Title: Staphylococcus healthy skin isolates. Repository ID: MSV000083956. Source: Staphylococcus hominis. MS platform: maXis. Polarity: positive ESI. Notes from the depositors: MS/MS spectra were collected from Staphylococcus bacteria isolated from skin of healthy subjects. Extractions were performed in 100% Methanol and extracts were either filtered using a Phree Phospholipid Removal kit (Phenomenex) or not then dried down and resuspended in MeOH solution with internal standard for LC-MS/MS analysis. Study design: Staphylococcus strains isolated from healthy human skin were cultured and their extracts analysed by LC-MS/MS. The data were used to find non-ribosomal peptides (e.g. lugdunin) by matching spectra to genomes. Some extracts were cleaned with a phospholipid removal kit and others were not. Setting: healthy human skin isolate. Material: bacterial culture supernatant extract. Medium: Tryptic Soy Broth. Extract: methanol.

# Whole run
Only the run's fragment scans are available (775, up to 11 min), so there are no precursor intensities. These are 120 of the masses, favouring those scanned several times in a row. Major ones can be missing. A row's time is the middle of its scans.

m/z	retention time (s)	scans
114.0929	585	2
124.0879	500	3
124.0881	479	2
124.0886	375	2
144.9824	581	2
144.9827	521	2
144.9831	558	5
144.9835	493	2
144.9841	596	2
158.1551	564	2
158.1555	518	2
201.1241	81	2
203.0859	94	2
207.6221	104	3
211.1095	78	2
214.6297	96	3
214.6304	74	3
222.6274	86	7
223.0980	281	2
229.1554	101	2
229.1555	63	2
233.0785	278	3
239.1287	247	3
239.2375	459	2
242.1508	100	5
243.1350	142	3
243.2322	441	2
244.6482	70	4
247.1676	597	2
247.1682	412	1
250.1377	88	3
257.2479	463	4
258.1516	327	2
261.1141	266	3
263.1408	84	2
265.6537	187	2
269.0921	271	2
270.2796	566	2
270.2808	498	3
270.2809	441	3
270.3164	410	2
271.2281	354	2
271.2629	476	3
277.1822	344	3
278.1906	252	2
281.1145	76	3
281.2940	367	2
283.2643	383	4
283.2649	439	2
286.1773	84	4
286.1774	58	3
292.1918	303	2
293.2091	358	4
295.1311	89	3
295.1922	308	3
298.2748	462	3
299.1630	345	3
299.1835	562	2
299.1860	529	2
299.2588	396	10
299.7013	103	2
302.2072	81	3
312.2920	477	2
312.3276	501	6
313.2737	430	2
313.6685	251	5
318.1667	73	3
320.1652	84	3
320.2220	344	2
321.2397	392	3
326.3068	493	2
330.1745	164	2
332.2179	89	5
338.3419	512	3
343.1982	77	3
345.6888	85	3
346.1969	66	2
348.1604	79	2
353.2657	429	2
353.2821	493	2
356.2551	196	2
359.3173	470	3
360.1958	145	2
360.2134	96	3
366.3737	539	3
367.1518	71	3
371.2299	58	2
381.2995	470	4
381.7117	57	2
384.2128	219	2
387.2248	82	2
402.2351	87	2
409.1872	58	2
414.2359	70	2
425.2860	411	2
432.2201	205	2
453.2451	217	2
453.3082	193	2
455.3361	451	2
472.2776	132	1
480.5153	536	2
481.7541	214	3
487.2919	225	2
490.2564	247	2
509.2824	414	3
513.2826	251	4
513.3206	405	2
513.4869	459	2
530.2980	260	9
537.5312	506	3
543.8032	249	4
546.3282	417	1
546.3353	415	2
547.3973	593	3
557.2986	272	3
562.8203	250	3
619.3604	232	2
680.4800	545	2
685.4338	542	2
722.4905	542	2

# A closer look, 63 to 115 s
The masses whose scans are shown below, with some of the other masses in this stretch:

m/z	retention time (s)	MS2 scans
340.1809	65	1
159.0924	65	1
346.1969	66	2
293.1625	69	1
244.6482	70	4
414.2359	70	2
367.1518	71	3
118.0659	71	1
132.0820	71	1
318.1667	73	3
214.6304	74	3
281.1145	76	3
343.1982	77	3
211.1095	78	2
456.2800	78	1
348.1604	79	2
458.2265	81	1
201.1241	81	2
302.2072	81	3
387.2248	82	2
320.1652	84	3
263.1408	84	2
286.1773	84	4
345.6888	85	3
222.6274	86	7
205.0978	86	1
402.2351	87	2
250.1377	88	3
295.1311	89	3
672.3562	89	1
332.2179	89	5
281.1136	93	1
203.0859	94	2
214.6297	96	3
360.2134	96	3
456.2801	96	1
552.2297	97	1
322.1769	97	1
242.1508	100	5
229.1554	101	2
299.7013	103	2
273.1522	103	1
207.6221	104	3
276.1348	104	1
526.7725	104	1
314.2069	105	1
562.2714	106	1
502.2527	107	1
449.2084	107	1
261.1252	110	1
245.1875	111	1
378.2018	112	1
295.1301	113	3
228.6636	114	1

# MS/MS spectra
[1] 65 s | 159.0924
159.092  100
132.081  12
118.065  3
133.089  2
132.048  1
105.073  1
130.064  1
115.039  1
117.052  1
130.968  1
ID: C10H11N2+; most likely C10H10N2 as [M+H]+. No structure assigned. (p = 0.93).
Ranked candidates for C10H10N2 [M+H]+: 1,2,3,4-tetrahydropyrrolo[2,3-b]indole, c1ccc2c3c([nH]c2c1)NCC3, p=0.09; 2,4,6,8-tetrahydropyrrolo[3,4-f]isoindole, c1[nH]cc2c1Cc1c[nH]cc1C2, p=0.04; other, p=0.87
Annotated peaks: 118.065 = C8H8N+ loss of C2H3N; 130.064 = C9H8N+ loss of CH3N; 132.081 = C9H10N+ loss of HCN; 159.092 = precursor

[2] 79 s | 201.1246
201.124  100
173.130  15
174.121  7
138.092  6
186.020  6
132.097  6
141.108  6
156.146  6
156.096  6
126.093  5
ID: The ion is C9H17N2O3+. A better scan would help confirm this.

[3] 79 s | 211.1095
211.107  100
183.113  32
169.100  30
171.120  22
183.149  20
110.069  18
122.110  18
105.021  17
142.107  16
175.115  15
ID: Ion formula probably C10H15N2O3+. A better scan would help confirm this.

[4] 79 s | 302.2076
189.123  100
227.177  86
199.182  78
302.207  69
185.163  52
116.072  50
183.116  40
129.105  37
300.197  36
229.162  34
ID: Mass differences fit C2H5NO2 to 227.177. By mass alone: 116.072 C5H10NO2+. No confident formula. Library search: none.

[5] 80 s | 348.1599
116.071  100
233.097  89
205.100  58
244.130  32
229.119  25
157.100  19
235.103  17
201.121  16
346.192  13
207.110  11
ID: C14H26N3O5S+; most likely C14H25N3O5S as [M+H]+. No structure assigned. (p = 0.95).
Ranked candidates for C14H25N3O5S [M+H]+: Thr-Met-Pro, CSCCC(NC(=O)C(N)C(C)O)C(=O)N1CCCC1C(=O)O, p=0.43; other, p=0.57
Annotated peaks: 116.071 = C5H10NO2+; 157.100 = C12H13+; 201.121 = C9H17N2O3+; 205.100 = C8H17N2O2S+; 229.119 = C10H17N2O4+; 244.130 = C10H18N3O4+

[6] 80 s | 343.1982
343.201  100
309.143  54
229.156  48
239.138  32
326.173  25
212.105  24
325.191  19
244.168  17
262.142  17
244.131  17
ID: Ion formula probably C15H27N4O5+. A better scan would help confirm this. (p = 0.70).
Annotated peaks: 229.156 = C11H21N2O3+; 239.138 = C12H19N2O3+; 244.131 = C10H18N3O4+ loss of C5H9NO; 326.173 = C15H24N3O5+ loss of NH3; 343.201 = precursor

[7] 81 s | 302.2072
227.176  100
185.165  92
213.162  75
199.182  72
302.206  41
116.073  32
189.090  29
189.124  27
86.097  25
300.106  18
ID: Mass differences fit C2H5NO2 to 227.176. By mass alone: 86.097 C5H12N+. Often a marker: 86.097 (leucine or isoleucine immonium); isomers are possible. Tentative formulas, best first: C14H28N3O4+, score 0.10. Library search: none.

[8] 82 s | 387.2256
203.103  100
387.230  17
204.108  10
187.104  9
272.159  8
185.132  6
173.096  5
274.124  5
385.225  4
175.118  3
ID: C17H31N4O6+; most likely C17H30N4O6 as [M+H]+. No structure assigned. A better scan would help confirm this. (p = 0.79).
Annotated peaks: 173.096 = C12H13O+; 185.132 = C14H17+; 203.103 = C8H15N2O4+; 272.159 = C12H22N3O4+

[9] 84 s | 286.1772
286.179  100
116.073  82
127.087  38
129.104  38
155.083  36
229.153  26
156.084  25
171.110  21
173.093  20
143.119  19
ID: C13H24N3O4+; most likely C13H23N3O4 as [M+H]+. No structure assigned. A better scan would help confirm this. (p = 0.76).
Ranked candidates for C13H23N3O4 [M+H]+: Gly-Pro-Ile, CCC(C)C(NC(=O)C1CCCN1C(=O)CN)C(=O)O, p=0.12; Gly-Pro-Leu, CC(C)CC(NC(=O)C1CCCN1C(=O)CN)C(=O)O, p=0.08; CC(C)CC1NC(=O)C(CCN)NC(=O)C(C)OC1=O (in silico), p=0.04; other, p=0.76
Annotated peaks: 127.087 = C6H11N2O+; 129.104 = C6H13N2O+; 143.119 = C7H15N2O+; 155.083 = C12H11+; 173.093 = C7H13N2O3+; 229.153 = C11H21N2O3+ loss of C2H3NO

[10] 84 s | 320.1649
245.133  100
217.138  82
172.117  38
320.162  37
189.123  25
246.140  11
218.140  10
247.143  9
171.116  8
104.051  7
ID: C13H26N3O4S+; most likely C13H25N3O4S as [M+H]+. No structure assigned. (p = 0.96).
Ranked candidates for C13H25N3O4S [M+H]+: Met-Leu-Gly, CSCCC(N)C(=O)NC(CC(C)C)C(=O)NCC(=O)O, p=0.12; Met-Ile-Gly, CCC(C)C(NC(=O)C(N)CCSC)C(=O)NCC(=O)O, p=0.11; other, p=0.77
Annotated peaks: 172.117 = C9H18NS+; 189.123 = C8H17N2O3+; 217.138 = C10H21N2OS+; 245.133 = C11H21N2O2S+ loss of C2H5NO2; 320.162 = precursor

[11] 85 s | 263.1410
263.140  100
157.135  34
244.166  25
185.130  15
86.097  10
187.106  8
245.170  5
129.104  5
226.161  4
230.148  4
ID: By mass alone: 129.104 C6H13N2O+, 86.097 C5H12N+. Often a marker: 86.097 (leucine or isoleucine immonium); isomers are possible. No confident formula. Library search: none.

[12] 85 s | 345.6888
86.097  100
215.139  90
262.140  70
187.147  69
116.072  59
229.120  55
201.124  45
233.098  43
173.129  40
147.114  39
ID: By mass alone: 116.072 C5H10NO2+, 86.097 C5H12N+. Often a marker: 86.097 (leucine or isoleucine immonium); isomers are possible. No confident formula. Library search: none.

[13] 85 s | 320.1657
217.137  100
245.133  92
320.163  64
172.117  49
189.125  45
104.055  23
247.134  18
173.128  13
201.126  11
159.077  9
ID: C13H26N3O4S+; most likely C13H25N3O4S as [M+H]+. No structure assigned. A better scan would help confirm this. (p = 0.78).
Ranked candidates for C13H25N3O4S [M+H]+: Met-Leu-Gly, CSCCC(N)C(=O)NC(CC(C)C)C(=O)NCC(=O)O, p=0.08; Met-Ile-Gly, CCC(C)C(NC(=O)C(N)CCSC)C(=O)NCC(=O)O, p=0.08; other, p=0.84
Annotated peaks: 159.077 = C6H11N2O3+; 172.117 = C9H18NS+; 173.128 = C8H17N2O2+; 217.137 = C10H21N2OS+; 245.133 = C11H21N2O2S+ loss of C2H5NO2; 247.134 = C12H23O3S+ loss of CH3N3O; 320.163 = precursor

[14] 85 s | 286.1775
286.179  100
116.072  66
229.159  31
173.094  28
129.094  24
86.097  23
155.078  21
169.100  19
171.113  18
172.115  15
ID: Ion formula probably C13H24N3O4+. (p = 0.58).
Ranked candidates for C13H23N3O4 [M+H]+: CC(C)CC(N)C(=O)NCC(=O)N1CCCC1C(=O)O, p=0.38; Ile-Gly-Pro, CCC(C)C(N)C(=O)NCC(=O)N1CCCC1C(=O)O, p=0.05; other, p=0.57
Annotated peaks: 86.097 = C5H12N+; 116.072 = C5H10NO2+; 171.113 = C8H15N2O2+

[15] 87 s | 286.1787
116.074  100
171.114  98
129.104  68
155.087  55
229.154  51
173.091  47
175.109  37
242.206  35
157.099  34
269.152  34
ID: The ion is C13H24N3O4+. A better scan would help confirm this.

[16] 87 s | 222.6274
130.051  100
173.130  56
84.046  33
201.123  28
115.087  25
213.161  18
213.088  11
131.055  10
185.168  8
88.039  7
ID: No confident formula. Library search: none.

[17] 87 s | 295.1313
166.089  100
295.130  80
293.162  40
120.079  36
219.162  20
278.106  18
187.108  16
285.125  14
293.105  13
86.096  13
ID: The ion is C14H19N2O5+. A better scan would help confirm this.

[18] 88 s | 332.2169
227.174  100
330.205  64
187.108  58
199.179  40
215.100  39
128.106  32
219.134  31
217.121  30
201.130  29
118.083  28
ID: Tentative formulas, best first: C15H30N3O5+, score 0.20. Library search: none.

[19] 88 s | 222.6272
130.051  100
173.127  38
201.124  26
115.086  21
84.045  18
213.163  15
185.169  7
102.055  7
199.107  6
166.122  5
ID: No confident formula. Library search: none.

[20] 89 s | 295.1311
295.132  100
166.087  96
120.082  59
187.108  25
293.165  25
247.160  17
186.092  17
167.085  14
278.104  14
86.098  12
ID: Tentatively Glutamylphenylalanine, NC(CCC(=O)NC(Cc1ccccc1)C(=O)O)C(=O)O (C14H18N2O5, [M+H]+). (p = 0.53). Likely class: Carboxylic acids and derivatives. A better scan would help confirm this.
Ranked candidates for C14H18N2O5 [M+H]+: Glutamylphenylalanine, NC(CCC(=O)NC(Cc1ccccc1)C(=O)O)C(=O)O, p=0.53; 4-amino-4-[(1-carboxy-2-phenylethyl)carbamoyl]butanoic acid, NC(CCC(=O)O)C(=O)NC(Cc1ccccc1)C(=O)O, p=0.03; other, p=0.44
Annotated peaks: 120.082 = C8H10N+; 166.087 = C9H12NO2+; 167.085 = C13H11+; 186.092 = C12H12NO+; 187.108 = C8H15N2O3+; 278.104 = C14H16NO5+ loss of NH3; 295.132 = precursor

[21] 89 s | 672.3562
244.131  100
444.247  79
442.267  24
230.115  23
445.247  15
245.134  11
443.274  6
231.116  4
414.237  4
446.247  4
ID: C29H50N7O11+; most likely C29H49N7O11 as [M+H]+. No structure assigned. (p = 0.73)

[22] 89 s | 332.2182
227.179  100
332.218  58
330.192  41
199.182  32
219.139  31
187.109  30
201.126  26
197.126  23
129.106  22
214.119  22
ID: No confident formula. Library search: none.

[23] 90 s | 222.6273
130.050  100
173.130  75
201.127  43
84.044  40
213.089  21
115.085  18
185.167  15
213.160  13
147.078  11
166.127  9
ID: No confident formula. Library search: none.

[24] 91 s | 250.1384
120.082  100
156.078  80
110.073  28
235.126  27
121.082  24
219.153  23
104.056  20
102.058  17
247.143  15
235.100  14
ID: Tentative formulas, best first: C9H20N3O5+, score 0.10. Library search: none.

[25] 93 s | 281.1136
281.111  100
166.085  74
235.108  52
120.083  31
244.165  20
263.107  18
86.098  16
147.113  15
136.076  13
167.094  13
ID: Tentatively Asp-Phe, NC(CC(=O)O)C(=O)NC(Cc1ccccc1)C(=O)O or a related isomer (C13H16N2O5, [M+H]+). (p = 0.58).
Annotated peaks: 86.098 = C5H12N+; 136.076 = C8H10NO+; 166.085 = C9H12NO2+; 235.108 = C12H15N2O3+ loss of CH2O2; 281.111 = precursor

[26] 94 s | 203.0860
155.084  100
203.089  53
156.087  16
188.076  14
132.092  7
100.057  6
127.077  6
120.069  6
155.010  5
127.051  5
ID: Mass differences fit CH4S to 155.084. Tentative formulas, best first: C16H11+, score 0.15; C13H15S+, score 0.12. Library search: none.

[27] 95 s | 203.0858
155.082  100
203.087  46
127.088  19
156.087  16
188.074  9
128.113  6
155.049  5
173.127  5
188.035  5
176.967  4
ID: C8H15N2O2S+; most likely C8H14N2O2S as [M+H]+. No structure assigned. (p = 0.78).
Ranked candidates for C8H14N2O2S [M+H]+: 3-methyl-6-(2-methylsulfanylethyl)piperazine-2,5-dione, CSCCC1NC(=O)C(C)NC1=O (in silico), p=0.16; other, p=0.84
Annotated peaks: 127.088 = C6H11N2O+ loss of C2H4OS; 155.082 = C7H11N2O2+ loss of CH4S

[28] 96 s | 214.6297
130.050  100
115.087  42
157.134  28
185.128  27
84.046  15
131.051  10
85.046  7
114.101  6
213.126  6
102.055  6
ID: No confident formula. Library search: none.

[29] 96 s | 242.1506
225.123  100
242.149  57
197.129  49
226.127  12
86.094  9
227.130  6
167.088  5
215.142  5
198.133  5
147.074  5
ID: Tentatively CC(C)CC1NC(=O)C(CCC(N)=O)NC1=O or a related isomer (C11H19N3O3, [M+H]+). (p = 0.70).
Annotated peaks: 197.129 = C10H17N2O2+ loss of CH3NO; 225.123 = C11H17N2O3+ loss of NH3; 242.149 = precursor

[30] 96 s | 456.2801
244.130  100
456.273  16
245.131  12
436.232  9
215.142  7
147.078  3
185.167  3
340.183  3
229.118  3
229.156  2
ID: C21H38N5O6+; most likely C21H37N5O6 as [M+H]+. No structure assigned. (p = 0.73).
Ranked candidates for C21H37N5O6 [M+H]+: CCC(C)C(N)C(=O)NC(C(=O)N1CCCC1C(=O)NC(CCC(N)=O)C(=O)O)C(C)C (in silico), p=0.06; CC(C)CC(N)C(=O)NC(C(=O)N1CCCC1C(=O)NC(CCC(N)=O)C(=O)O)C(C)C (in silico), p=0.04; other, p=0.90
Annotated peaks: 215.142 = C15H19O+

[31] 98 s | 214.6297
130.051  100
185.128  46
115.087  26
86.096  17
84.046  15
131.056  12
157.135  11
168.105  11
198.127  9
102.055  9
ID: No confident formula. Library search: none.

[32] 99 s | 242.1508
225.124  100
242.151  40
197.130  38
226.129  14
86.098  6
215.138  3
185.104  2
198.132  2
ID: [M+H]+ of C11H19N3O3; probably CC(C)CC1NC(=O)C(CCC(N)=O)NC1=O or a near isomer. (p = 0.71).
Annotated peaks: 86.098 = C5H12N+; 197.130 = C10H17N2O2+ loss of CH3NO; 225.124 = C11H17N2O3+ loss of NH3; 242.151 = precursor

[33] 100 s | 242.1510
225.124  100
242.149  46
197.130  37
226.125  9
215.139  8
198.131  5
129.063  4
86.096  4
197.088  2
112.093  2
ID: Ion formula probably C11H20N3O3+. A better scan would help confirm this. (p = 0.78).
Annotated peaks: 86.096 = C5H12N+; 197.130 = C10H17N2O2+ loss of CH3NO; 215.139 = C10H19N2O3+ loss of HCN; 225.124 = C11H17N2O3+ loss of NH3; 242.149 = precursor

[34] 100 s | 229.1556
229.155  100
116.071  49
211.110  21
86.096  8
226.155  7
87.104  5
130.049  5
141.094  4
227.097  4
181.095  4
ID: C11H21N2O3+; most likely C11H20N2O3 as [M+H]+. No structure assigned. A better scan would help confirm this. (p = 0.76).
Annotated peaks: 86.096 = C5H12N+; 116.071 = C5H10NO2+; 130.049 = C5H8NO3+ loss of C6H13N; 181.095 = C9H13N2O2+; 229.155 = precursor

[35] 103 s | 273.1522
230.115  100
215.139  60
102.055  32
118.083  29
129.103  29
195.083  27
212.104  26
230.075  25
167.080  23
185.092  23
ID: By mass alone: 102.055 C4H8NO2+. No confident formula. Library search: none.

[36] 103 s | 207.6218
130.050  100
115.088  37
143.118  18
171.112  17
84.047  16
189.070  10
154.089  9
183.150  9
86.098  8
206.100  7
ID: No confident formula. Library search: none.

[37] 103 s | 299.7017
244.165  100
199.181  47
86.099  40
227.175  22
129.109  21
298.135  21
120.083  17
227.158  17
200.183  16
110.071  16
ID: No confident formula. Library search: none.

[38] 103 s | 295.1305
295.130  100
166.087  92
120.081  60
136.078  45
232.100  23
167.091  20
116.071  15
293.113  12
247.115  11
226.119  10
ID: Tentatively Glutamylphenylalanine, NC(CCC(=O)NC(Cc1ccccc1)C(=O)O)C(=O)O (C14H18N2O5, [M+H]+). (p = 0.58).
Ranked candidates for C14H18N2O5 [M+H]+: Glutamylphenylalanine, NC(CCC(=O)NC(Cc1ccccc1)C(=O)O)C(=O)O, p=0.58; other, p=0.42
Annotated peaks: 116.071 = C5H10NO2+; 120.081 = C8H10N+; 166.087 = C9H12NO2+; 295.130 = precursor

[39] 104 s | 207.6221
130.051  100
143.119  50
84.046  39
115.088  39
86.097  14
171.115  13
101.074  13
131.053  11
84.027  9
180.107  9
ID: No confident formula. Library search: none.

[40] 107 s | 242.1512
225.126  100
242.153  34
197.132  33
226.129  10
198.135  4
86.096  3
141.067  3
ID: Mass differences fit NH3 to 225.126, CH3NO to 197.132. Tentative formulas, best first: C16H20NO+, score 0.63. The first would be C16H19NO as [M+H]+. Assuming C16H20NO+: assigned ions: 225.126 C16H17O+, 197.132 C15H17+. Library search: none.

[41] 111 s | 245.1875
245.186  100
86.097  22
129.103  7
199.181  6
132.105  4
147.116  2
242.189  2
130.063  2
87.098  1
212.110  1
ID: C12H25N2O3+; most likely C12H24N2O3 as [M+H]+. No structure assigned. (p = 0.90). Likely class: Carboxylic acids and derivatives.
Ranked candidates for C12H24N2O3 [M+H]+: Leucylleucine, CC(C)CC(N)C(=O)NC(CC(C)C)C(=O)O, p=0.10; H-Leu-Ile-OH, CCC(C)C(NC(=O)C(N)CC(C)C)C(=O)O, p=0.05; other, p=0.85
Annotated peaks: 86.097 = C5H12N+; 129.103 = C6H13N2O+; 147.116 = C11H15+; 199.181 = C11H23N2O+ loss of CH2O2; 245.186 = precursor

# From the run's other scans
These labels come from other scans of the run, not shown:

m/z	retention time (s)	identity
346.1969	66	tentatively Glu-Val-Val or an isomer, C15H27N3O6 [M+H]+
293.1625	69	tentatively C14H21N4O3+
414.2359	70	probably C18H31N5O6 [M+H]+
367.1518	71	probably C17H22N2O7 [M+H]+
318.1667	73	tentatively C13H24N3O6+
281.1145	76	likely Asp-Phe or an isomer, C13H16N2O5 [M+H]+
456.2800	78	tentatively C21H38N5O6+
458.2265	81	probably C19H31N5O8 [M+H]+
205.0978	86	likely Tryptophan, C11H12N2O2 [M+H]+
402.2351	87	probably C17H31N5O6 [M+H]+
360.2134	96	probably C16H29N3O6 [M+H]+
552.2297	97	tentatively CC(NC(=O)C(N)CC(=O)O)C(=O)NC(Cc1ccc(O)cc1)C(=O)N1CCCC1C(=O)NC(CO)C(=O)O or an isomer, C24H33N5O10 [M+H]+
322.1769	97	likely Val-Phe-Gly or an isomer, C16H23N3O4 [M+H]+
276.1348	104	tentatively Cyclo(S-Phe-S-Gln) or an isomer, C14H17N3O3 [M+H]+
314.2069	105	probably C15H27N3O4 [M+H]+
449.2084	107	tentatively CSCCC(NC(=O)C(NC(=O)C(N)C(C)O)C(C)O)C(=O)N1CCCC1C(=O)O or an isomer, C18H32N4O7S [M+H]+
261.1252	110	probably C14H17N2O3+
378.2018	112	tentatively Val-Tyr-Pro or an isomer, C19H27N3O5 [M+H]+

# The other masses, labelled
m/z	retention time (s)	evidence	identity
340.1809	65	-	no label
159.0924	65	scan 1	probably C10H10N2 [M+H]+
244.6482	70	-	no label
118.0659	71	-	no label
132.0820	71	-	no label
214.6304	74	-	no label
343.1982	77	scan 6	tentatively C15H27N4O5+
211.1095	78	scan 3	tentatively C10H15N2O3+
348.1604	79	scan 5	probably C14H25N3O5S [M+H]+
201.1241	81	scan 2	probably C9H17N2O3+
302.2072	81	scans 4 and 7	no label
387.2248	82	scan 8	probably C17H30N4O6 [M+H]+
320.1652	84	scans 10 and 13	probably C13H25N3O4S [M+H]+
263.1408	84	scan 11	no label
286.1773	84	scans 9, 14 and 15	probably C13H23N3O4 [M+H]+
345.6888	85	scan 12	no label
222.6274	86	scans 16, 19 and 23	no label
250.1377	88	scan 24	no label
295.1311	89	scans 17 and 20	tentatively Glutamylphenylalanine, C14H18N2O5 [M+H]+
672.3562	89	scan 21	probably C29H49N7O11 [M+H]+
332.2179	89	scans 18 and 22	no label
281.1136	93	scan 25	tentatively Asp-Phe or an isomer, C13H16N2O5 [M+H]+
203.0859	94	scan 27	probably C8H14N2O2S [M+H]+
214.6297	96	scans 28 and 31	no label
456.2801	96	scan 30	probably C21H37N5O6 [M+H]+
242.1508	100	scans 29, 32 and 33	likely CC(C)CC1NC(=O)C(CCC(N)=O)NC1=O or an isomer, C11H19N3O3 [M+H]+
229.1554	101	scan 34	probably C11H20N2O3 [M+H]+
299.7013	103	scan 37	no label
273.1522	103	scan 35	no label
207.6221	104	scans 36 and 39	no label
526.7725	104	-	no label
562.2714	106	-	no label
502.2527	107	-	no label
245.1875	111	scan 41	probably C12H24N2O3 [M+H]+
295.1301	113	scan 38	tentatively Glutamylphenylalanine, C14H18N2O5 [M+H]+
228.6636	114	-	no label